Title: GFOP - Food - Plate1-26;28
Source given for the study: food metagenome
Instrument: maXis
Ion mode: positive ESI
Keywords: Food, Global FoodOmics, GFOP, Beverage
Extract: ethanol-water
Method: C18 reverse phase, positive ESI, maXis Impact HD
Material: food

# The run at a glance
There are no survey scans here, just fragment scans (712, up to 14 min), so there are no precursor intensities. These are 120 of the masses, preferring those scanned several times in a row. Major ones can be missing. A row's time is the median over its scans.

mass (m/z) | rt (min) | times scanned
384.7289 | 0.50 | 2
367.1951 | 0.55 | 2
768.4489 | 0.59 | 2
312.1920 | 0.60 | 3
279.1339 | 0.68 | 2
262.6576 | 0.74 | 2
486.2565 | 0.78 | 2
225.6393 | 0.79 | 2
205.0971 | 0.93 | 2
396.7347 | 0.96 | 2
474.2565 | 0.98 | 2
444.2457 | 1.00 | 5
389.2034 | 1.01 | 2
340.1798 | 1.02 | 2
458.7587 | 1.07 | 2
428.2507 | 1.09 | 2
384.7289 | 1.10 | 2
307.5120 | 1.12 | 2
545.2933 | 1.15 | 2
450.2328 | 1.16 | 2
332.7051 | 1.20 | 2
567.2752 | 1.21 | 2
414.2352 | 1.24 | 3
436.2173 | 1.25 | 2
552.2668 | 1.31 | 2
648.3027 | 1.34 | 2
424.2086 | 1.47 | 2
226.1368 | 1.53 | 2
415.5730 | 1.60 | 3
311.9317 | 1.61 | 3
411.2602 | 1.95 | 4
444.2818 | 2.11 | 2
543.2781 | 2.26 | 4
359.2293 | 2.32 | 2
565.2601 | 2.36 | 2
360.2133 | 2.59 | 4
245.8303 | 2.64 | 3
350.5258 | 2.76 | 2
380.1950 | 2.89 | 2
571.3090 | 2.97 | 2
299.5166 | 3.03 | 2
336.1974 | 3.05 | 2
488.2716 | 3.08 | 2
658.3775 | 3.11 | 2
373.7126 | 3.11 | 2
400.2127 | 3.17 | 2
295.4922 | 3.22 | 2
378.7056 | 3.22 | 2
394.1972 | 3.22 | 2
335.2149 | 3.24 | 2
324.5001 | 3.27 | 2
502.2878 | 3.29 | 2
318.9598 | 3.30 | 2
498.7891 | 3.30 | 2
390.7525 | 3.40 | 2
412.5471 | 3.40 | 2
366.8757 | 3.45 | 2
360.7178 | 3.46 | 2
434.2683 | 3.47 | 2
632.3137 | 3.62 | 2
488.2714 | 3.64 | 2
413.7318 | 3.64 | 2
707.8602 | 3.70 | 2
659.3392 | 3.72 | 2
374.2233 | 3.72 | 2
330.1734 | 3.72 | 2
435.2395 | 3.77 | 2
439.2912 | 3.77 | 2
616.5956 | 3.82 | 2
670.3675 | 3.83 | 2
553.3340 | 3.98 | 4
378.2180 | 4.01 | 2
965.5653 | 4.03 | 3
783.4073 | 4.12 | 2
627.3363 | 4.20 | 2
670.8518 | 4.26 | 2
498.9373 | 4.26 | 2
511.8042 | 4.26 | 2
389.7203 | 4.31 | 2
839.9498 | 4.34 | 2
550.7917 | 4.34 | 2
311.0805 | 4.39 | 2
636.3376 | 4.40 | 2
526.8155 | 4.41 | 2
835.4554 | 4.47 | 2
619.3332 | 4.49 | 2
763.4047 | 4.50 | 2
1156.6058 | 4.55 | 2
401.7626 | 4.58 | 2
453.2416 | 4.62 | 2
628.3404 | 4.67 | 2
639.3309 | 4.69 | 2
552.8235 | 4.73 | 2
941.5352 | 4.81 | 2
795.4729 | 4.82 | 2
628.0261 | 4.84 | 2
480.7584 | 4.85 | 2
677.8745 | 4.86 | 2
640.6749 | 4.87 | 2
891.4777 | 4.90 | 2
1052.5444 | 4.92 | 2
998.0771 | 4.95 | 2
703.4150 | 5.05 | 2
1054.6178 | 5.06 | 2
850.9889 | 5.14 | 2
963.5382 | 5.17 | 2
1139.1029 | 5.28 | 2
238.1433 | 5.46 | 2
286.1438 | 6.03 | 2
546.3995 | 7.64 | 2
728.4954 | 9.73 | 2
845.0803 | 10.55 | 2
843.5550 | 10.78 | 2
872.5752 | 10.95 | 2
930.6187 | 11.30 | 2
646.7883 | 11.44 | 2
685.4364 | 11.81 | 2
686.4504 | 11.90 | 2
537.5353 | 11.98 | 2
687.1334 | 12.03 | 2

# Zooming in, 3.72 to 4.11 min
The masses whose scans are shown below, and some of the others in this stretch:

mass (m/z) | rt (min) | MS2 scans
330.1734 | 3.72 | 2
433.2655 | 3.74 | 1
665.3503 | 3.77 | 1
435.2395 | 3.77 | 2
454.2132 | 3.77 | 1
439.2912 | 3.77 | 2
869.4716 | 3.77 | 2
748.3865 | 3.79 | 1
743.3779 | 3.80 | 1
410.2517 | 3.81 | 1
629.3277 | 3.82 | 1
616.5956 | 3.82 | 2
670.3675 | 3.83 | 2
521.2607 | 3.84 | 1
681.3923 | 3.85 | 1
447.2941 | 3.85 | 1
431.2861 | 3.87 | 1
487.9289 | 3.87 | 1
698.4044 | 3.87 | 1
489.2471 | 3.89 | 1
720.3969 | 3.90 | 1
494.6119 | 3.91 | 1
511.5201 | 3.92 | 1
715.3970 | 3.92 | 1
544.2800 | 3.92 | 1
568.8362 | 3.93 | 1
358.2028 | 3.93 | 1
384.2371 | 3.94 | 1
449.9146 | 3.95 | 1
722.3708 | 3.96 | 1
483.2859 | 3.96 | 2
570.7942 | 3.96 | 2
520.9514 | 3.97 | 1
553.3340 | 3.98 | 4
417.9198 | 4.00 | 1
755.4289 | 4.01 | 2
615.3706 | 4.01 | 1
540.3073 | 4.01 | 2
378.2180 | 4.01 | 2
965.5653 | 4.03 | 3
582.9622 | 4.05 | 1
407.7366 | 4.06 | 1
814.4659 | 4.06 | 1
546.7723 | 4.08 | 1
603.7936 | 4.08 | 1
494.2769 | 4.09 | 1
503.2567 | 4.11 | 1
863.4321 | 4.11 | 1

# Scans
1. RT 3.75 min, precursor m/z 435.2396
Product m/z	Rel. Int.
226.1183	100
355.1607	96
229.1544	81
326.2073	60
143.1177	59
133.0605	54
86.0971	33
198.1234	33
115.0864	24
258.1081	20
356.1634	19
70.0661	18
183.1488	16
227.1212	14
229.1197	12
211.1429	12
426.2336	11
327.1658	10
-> Low-mass fragments fit 115.0864 C5H11N2O+, 86.0971 C5H12N+, 70.0661 C4H8N+. Possible markers: 86.0971 (leucine or isoleucine immonium), 70.0661 (proline immonium).

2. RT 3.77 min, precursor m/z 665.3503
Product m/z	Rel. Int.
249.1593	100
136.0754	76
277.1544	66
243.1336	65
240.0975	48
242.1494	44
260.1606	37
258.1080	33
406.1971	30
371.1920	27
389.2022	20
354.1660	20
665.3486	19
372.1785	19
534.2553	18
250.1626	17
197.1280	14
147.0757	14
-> Ion C31H49N6O10+, likely [M+H]+ of C31H48N6O10; structure open.
Peak assignments: 665.3486 C31H49N6O10+ precursor; 534.2553 C25H36N5O8+; 406.1971 C20H28N3O6+; 389.2022 C16H29N4O7+; 354.1660 C16H24N3O6+; 277.1544 C15H21N2O3+; 260.1606 C11H22N3O4+; 258.1080 C10H16N3O5+; 249.1593 C14H21N2O2+; 242.1494 C11H20N3O3+; 240.0975 C10H14N3O4+; 197.1280 C10H17N2O2+; 147.0757 C5H11N2O3+; 136.0754 C8H10NO+
Structure candidates for C31H48N6O10 [M+H]+, most likely first: CC(C)CC(NC(=O)C(CCC(N)=O)NC(=O)C(CCC(=O)O)NC(=O)C(CC(C)C)NC(=O)C(N)Cc1ccc(O)cc1)C(=O)O (in silico) 7%; CCC(C)C(NC(=O)C(CCC(N)=O)NC(=O)C(CCC(=O)O)NC(=O)C(CC(C)C)NC(=O)C(N)Cc1ccc(O)cc1)C(=O)O (in silico) 4%; CCC(C)C(NC(=O)C(N)Cc1ccc(O)cc1)C(=O)NC(CCC(=O)O)C(=O)NC(CCC(N)=O)C(=O)NC(CC(C)C)C(=O)O (in silico) 3%; not listed 86%

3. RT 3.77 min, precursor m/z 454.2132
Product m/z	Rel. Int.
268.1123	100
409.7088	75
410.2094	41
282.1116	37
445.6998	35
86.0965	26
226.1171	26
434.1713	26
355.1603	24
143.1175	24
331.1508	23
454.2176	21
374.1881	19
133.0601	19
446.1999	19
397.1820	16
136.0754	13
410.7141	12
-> Best ion formula, uncertain: C28H28N3O3+.

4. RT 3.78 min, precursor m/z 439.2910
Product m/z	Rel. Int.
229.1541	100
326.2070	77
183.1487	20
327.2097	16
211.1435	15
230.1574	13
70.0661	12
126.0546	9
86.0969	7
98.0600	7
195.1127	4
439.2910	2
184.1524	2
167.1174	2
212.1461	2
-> Ion C22H39N4O5+, likely [M+H]+ of C22H38N4O5; structure open.
Peak assignments: 439.2910 C22H39N4O5+ precursor; 326.2070 C16H28N3O4+; 229.1541 C11H21N2O3+; 211.1435 C11H19N2O2+; 183.1487 C10H19N2O+; 126.0546 C6H8NO2+; 98.0600 C5H8NO+; 86.0969 C5H12N+; 70.0661 C4H8N+
Structure candidates for C22H38N4O5 [M+H]+, most likely first: CC(C)CC(N)C(=O)N1CCCC1C(=O)N1CCCC1C(=O)NC(CC(C)C)C(=O)O 13%; CCC(C)C(N)C(=O)N1CCCC1C(=O)N1CCCC1C(=O)NC(CC(C)C)C(=O)O (in silico) 6%; CCC(C)C(N)C(=O)N1CCCC1C(=O)N1CCCC1C(=O)NC(C(=O)O)C(C)CC (in silico) 5%; CCC(C)C(NC(=O)C1CCCN1C(=O)C1CCCN1C(=O)C(N)CC(C)C)C(=O)O (in silico) 4%; not listed 72%

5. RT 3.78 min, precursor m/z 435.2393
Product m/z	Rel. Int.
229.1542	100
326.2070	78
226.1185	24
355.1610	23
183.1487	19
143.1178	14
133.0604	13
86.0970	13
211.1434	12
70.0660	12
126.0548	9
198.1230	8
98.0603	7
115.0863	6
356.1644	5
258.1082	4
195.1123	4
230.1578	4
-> Low-mass fragments fit 115.0863 C5H11N2O+, 98.0603 C5H8NO+, 86.0970 C5H12N+, 70.0660 C4H8N+.

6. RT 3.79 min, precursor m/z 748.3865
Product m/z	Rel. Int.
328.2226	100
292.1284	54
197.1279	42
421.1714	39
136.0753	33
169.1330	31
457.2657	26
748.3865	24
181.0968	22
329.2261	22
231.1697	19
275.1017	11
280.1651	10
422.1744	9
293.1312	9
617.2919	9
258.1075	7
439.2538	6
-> Tentatively CC(C)CC(NC(=O)C(NC(=O)C1CCCN1C(=O)C(CCC(=O)O)NC(=O)C(CCC(N)=O)NC(=O)C(N)Cc1ccc(O)cc1)C(C)C)C(=O)O or a related isomer (C35H53N7O11, [M+H]+).
Peak assignments: 748.3865 C35H54N7O11+ precursor; 280.1651 C14H22N3O3+; 275.1017 C14H15N2O4+; 258.1075 C10H16N3O5+; 231.1697 C11H23N2O3+; 197.1279 C10H17N2O2+; 181.0968 C9H13N2O2+; 169.1330 C9H17N2O+; 136.0753 C8H10NO+

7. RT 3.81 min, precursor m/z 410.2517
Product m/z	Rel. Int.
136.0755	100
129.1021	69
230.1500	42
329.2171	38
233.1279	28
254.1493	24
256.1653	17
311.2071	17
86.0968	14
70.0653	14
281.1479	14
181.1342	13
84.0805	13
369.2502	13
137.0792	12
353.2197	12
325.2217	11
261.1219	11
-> Low-mass fragments fit 86.0968 C5H12N+, 84.0805 C5H10N+, 70.0653 C4H8N+.

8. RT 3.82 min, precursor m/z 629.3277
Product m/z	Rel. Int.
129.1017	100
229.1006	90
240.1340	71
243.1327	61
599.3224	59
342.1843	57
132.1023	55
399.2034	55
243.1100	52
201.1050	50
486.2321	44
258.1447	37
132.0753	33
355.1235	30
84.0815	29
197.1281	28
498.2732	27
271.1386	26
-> Low-mass fragments fit 132.1023 C6H14NO2+, 84.0815 C5H10N+. Possible markers: 84.0815 (lysine or pipecolate immonium).

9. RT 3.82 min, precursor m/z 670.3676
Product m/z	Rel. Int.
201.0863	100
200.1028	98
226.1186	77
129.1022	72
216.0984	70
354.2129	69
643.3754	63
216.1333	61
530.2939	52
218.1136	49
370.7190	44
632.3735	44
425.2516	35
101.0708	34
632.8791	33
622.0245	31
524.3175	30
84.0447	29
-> Best ion formula, uncertain: C28H57NNaO15+. Another ion of the same compound would help confirm this.

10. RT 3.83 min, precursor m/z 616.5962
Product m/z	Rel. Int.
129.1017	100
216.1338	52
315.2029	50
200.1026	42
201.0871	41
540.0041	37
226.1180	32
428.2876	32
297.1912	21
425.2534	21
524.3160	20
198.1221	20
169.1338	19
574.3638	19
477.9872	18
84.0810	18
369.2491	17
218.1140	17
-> Low-mass fragments fit 84.0810 C5H10N+. Possible markers: 84.0810 (lysine or pipecolate immonium).

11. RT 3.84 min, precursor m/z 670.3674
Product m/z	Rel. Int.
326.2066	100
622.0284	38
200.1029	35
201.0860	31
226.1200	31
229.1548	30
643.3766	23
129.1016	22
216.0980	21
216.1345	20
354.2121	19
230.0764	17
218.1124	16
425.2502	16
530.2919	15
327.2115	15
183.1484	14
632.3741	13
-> No annotation.

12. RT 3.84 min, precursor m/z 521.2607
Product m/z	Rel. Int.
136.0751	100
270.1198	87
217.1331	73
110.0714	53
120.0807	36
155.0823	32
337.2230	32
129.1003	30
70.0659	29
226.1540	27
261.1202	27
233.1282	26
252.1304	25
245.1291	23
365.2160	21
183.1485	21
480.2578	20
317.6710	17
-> Low-mass fragments fit 120.0807 C8H10N+, 70.0659 C4H8N+. Possible markers: 120.0807 (phenylalanine immonium), 70.0659 (proline immonium).

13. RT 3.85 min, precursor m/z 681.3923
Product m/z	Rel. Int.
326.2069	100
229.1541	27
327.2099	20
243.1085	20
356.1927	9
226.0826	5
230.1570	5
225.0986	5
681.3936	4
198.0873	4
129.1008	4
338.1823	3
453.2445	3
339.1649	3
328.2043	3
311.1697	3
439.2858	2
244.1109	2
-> Tentatively CCC(C)C(NC(=O)C(CC(N)=O)NC(=O)C(N)CCC(N)=O)C(=O)N1CCCC1C(=O)N1CCCC1C(=O)NC(CC(C)C)C(=O)O or a related isomer (C31H52N8O9, [M+H]+). Class: Polypeptides.
Peak assignments: 681.3936 C31H53N8O9+ precursor; 229.1541 C11H21N2O3+; 225.0986 C9H13N4O3+; 198.0873 C8H12N3O3+
Structure candidates for C31H52N8O9 [M+H]+, most likely first: CCC(C)C(NC(=O)C(CC(N)=O)NC(=O)C(N)CCC(N)=O)C(=O)N1CCCC1C(=O)N1CCCC1C(=O)NC(CC(C)C)C(=O)O 15%; not listed 85%

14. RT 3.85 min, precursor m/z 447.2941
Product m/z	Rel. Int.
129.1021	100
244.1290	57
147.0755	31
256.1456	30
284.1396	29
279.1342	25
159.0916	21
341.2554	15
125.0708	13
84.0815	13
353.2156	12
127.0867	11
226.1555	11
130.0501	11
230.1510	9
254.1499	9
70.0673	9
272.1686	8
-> Low-mass fragments fit 159.0916 C10H11N2+, 147.0755 C5H11N2O3+, 130.0501 C5H8NO3+, 84.0815 C5H10N+. Possible markers: 159.0916 (tryptophan immonium).

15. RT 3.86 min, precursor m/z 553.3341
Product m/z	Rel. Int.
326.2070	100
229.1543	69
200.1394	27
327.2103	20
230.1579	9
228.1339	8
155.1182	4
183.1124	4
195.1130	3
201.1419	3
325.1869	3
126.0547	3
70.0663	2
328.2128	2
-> Tentatively CCC(C)C(NC(=O)C(N)CC(N)=O)C(=O)N1CCCC1C(=O)N1CCCC1C(=O)NC(CC(C)C)C(=O)O or a related isomer (C26H44N6O7, [M+H]+).
Peak assignments: 326.2070 C16H28N3O4+; 229.1543 C11H21N2O3+; 228.1339 C10H18N3O3+; 200.1394 C9H18N3O2+

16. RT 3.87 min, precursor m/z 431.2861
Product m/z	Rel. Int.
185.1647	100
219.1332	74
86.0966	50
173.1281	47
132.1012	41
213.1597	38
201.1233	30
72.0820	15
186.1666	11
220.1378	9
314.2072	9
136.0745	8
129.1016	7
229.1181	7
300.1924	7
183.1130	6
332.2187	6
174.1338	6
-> Ion C20H39N4O6+, likely [M+H]+ of C20H38N4O6; structure open.
Peak assignments: 332.2187 C15H30N3O5+; 314.2072 C15H28N3O4+; 300.1924 C14H26N3O4+; 229.1181 C10H17N2O4+; 219.1332 C9H19N2O4+; 213.1597 C11H21N2O2+; 201.1233 C9H17N2O3+; 185.1647 C10H21N2O+; 183.1130 C9H15N2O2+; 173.1281 C8H17N2O2+; 132.1012 C6H14NO2+; 129.1016 C6H13N2O+; 86.0966 C5H12N+

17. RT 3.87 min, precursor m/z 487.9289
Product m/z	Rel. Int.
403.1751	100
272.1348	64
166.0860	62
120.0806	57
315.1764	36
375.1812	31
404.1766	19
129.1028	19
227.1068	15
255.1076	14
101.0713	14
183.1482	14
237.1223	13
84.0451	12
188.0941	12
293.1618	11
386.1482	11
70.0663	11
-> Low-mass fragments fit 129.1028 C6H13N2O+, 120.0806 C8H10N+, 101.0713 C4H9N2O+, 84.0451 C4H6NO+. Possible markers: 120.0806 (phenylalanine immonium).

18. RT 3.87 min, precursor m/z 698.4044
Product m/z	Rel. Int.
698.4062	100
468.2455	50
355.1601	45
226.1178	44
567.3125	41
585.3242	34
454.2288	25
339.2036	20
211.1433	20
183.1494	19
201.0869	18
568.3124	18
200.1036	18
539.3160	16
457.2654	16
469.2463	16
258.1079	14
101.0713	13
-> Ion C32H56N7O10+, likely [M+H]+ of C32H55N7O10; structure open.
Peak assignments: 698.4062 C32H56N7O10+ precursor; 468.2455 C21H34N5O7+; 457.2654 C21H37N4O7+; 454.2288 C20H32N5O7+; 339.2036 C16H27N4O4+; 226.1178 C10H16N3O3+; 211.1433 C11H19N2O2+; 200.1036 C8H14N3O3+; 183.1494 C10H19N2O+; 101.0713 C4H9N2O+

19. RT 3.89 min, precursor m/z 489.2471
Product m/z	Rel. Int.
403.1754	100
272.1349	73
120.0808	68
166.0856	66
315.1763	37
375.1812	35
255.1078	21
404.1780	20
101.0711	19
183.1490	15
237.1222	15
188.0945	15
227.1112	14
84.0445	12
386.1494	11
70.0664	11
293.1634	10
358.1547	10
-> Low-mass fragments fit 120.0808 C8H10N+, 101.0711 C4H9N2O+, 84.0445 C4H6NO+. Possible markers: 120.0808 (phenylalanine immonium).

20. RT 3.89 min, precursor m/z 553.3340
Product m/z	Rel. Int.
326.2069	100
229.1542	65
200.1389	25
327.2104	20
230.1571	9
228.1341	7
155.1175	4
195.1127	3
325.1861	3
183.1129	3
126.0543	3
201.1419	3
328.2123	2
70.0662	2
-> Tentatively CCC(C)C(NC(=O)C(N)CC(N)=O)C(=O)N1CCCC1C(=O)N1CCCC1C(=O)NC(CC(C)C)C(=O)O or a related isomer (C26H44N6O7, [M+H]+).
Peak assignments: 326.2069 C16H28N3O4+; 229.1542 C11H21N2O3+; 228.1341 C10H18N3O3+; 200.1389 C9H18N3O2+

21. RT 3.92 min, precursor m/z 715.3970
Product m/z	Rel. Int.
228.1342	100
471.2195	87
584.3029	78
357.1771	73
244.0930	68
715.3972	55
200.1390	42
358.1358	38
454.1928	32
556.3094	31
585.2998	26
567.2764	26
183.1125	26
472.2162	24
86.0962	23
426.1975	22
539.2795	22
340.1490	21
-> Ion C31H55N8O11+, likely [M+H]+ of C31H54N8O11; structure open.
Peak assignments: 715.3972 C31H55N8O11+ precursor; 454.1928 C19H28N5O8+; 340.1490 C15H22N3O6+; 228.1342 C10H18N3O3+; 200.1390 C9H18N3O2+; 183.1125 C9H15N2O2+; 86.0962 C5H12N+

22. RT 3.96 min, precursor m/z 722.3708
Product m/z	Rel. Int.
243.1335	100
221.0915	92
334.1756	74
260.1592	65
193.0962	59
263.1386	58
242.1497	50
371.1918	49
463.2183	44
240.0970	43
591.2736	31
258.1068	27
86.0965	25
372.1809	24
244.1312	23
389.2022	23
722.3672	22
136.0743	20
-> Ion C33H52N7O11+, likely [M+H]+ of C33H51N7O11; structure open. Class: Carboxylic acids and derivatives.
Peak assignments: 722.3672 C33H52N7O11+ precursor; 591.2736 C27H39N6O9+; 263.1386 C14H19N2O3+; 260.1592 C11H22N3O4+; 244.1312 C11H14N7+; 242.1497 C11H20N3O3+; 240.0970 C10H14N3O4+; 221.0915 C11H13N2O3+; 193.0962 C10H13N2O2+; 136.0743 C6H8N4+•; 86.0965 C5H12N+

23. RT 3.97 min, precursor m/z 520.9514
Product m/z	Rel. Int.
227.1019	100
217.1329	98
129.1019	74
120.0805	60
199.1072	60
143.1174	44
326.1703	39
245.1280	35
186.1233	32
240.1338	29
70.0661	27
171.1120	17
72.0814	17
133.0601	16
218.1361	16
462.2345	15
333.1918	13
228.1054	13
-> Low-mass fragments fit 120.0805 C8H10N+, 72.0814 C4H10N+, 70.0661 C4H8N+. Possible markers: 120.0805 (phenylalanine immonium), 70.0661 (proline immonium).

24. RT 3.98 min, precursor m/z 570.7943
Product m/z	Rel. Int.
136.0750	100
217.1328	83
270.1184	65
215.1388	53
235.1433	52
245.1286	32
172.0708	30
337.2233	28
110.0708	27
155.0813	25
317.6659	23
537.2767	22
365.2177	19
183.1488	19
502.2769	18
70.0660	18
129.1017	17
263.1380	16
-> Low-mass fragments fit 172.0708 C6H10N3O3+, 110.0708 C5H8N3+, 70.0660 C4H8N+. Possible markers: 110.0708 (histidine immonium), 70.0660 (proline immonium).

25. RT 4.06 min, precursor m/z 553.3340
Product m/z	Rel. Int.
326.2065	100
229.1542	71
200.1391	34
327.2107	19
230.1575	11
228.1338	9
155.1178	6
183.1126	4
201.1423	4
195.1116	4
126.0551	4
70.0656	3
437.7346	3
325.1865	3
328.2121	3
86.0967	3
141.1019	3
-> Tentatively CCC(C)C(NC(=O)C(N)CC(N)=O)C(=O)N1CCCC1C(=O)N1CCCC1C(=O)NC(CC(C)C)C(=O)O or a related isomer (C26H44N6O7, [M+H]+).
Peak assignments: 326.2065 C16H28N3O4+; 229.1542 C11H21N2O3+; 228.1338 C10H18N3O3+; 200.1391 C9H18N3O2+; 183.1126 C9H15N2O2+; 155.1178 C8H15N2O+

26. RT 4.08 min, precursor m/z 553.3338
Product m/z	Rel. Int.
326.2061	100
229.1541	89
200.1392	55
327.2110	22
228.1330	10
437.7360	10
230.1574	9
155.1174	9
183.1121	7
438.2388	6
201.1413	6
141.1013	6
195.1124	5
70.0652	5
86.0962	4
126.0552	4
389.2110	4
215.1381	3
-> Tentatively CCC(C)C(NC(=O)C(N)CC(N)=O)C(=O)N1CCCC1C(=O)N1CCCC1C(=O)NC(CC(C)C)C(=O)O or a related isomer (C26H44N6O7, [M+H]+). Class: Polypeptides.
Peak assignments: 438.2388 C25H32N3O4+; 326.2061 C16H28N3O4+; 229.1541 C11H21N2O3+; 200.1392 C9H18N3O2+; 195.1124 C10H15N2O2+; 183.1121 C9H15N2O2+; 155.1174 C8H15N2O+; 141.1013 C7H13N2O+; 126.0552 C6H8NO2+; 86.0962 C5H12N+; 70.0652 C4H8N+

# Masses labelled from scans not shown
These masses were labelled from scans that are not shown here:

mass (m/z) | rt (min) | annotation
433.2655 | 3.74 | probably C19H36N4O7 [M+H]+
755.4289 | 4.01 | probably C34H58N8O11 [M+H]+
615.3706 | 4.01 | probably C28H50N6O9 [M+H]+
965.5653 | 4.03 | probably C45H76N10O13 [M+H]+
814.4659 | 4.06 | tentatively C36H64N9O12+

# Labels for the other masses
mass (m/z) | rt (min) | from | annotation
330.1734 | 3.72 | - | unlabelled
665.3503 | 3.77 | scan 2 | probably C31H48N6O10 [M+H]+
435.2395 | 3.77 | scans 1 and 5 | unlabelled
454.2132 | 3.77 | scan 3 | tentatively C28H28N3O3+
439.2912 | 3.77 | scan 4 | probably C22H38N4O5 [M+H]+
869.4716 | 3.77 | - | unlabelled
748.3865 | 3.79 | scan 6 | tentatively CC(C)CC(NC(=O)C(NC(=O)C1CCCN1C(=O)C(CCC(=O)O)NC(=O)C(CCC(N)=O)NC(=O)C(N)Cc1ccc(O)cc1)C(C)C)C(=O)O or an isomer, C35H53N7O11 [M+H]+
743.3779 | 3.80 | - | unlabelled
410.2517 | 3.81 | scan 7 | unlabelled
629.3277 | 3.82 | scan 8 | unlabelled
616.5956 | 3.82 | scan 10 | unlabelled
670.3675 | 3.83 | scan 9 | tentatively C28H57NNaO15+
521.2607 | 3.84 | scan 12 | unlabelled
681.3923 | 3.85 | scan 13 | tentatively CCC(C)C(NC(=O)C(CC(N)=O)NC(=O)C(N)CCC(N)=O)C(=O)N1CCCC1C(=O)N1CCCC1C(=O)NC(CC(C)C)C(=O)O or an isomer, C31H52N8O9 [M+H]+
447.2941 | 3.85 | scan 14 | unlabelled
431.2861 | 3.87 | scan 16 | probably C20H38N4O6 [M+H]+
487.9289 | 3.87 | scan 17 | unlabelled
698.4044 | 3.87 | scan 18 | probably C32H55N7O10 [M+H]+
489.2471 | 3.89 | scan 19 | unlabelled
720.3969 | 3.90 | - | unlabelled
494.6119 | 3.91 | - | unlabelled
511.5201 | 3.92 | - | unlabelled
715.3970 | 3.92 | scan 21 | probably C31H54N8O11 [M+H]+
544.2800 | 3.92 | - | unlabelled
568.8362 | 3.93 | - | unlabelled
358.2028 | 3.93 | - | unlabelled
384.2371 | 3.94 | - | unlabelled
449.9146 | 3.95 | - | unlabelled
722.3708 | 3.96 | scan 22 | probably C33H51N7O11 [M+H]+
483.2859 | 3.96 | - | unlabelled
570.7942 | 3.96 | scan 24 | unlabelled
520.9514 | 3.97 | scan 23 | unlabelled
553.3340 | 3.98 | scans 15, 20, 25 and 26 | tentatively CCC(C)C(NC(=O)C(N)CC(N)=O)C(=O)N1CCCC1C(=O)N1CCCC1C(=O)NC(CC(C)C)C(=O)O or an isomer, C26H44N6O7 [M+H]+
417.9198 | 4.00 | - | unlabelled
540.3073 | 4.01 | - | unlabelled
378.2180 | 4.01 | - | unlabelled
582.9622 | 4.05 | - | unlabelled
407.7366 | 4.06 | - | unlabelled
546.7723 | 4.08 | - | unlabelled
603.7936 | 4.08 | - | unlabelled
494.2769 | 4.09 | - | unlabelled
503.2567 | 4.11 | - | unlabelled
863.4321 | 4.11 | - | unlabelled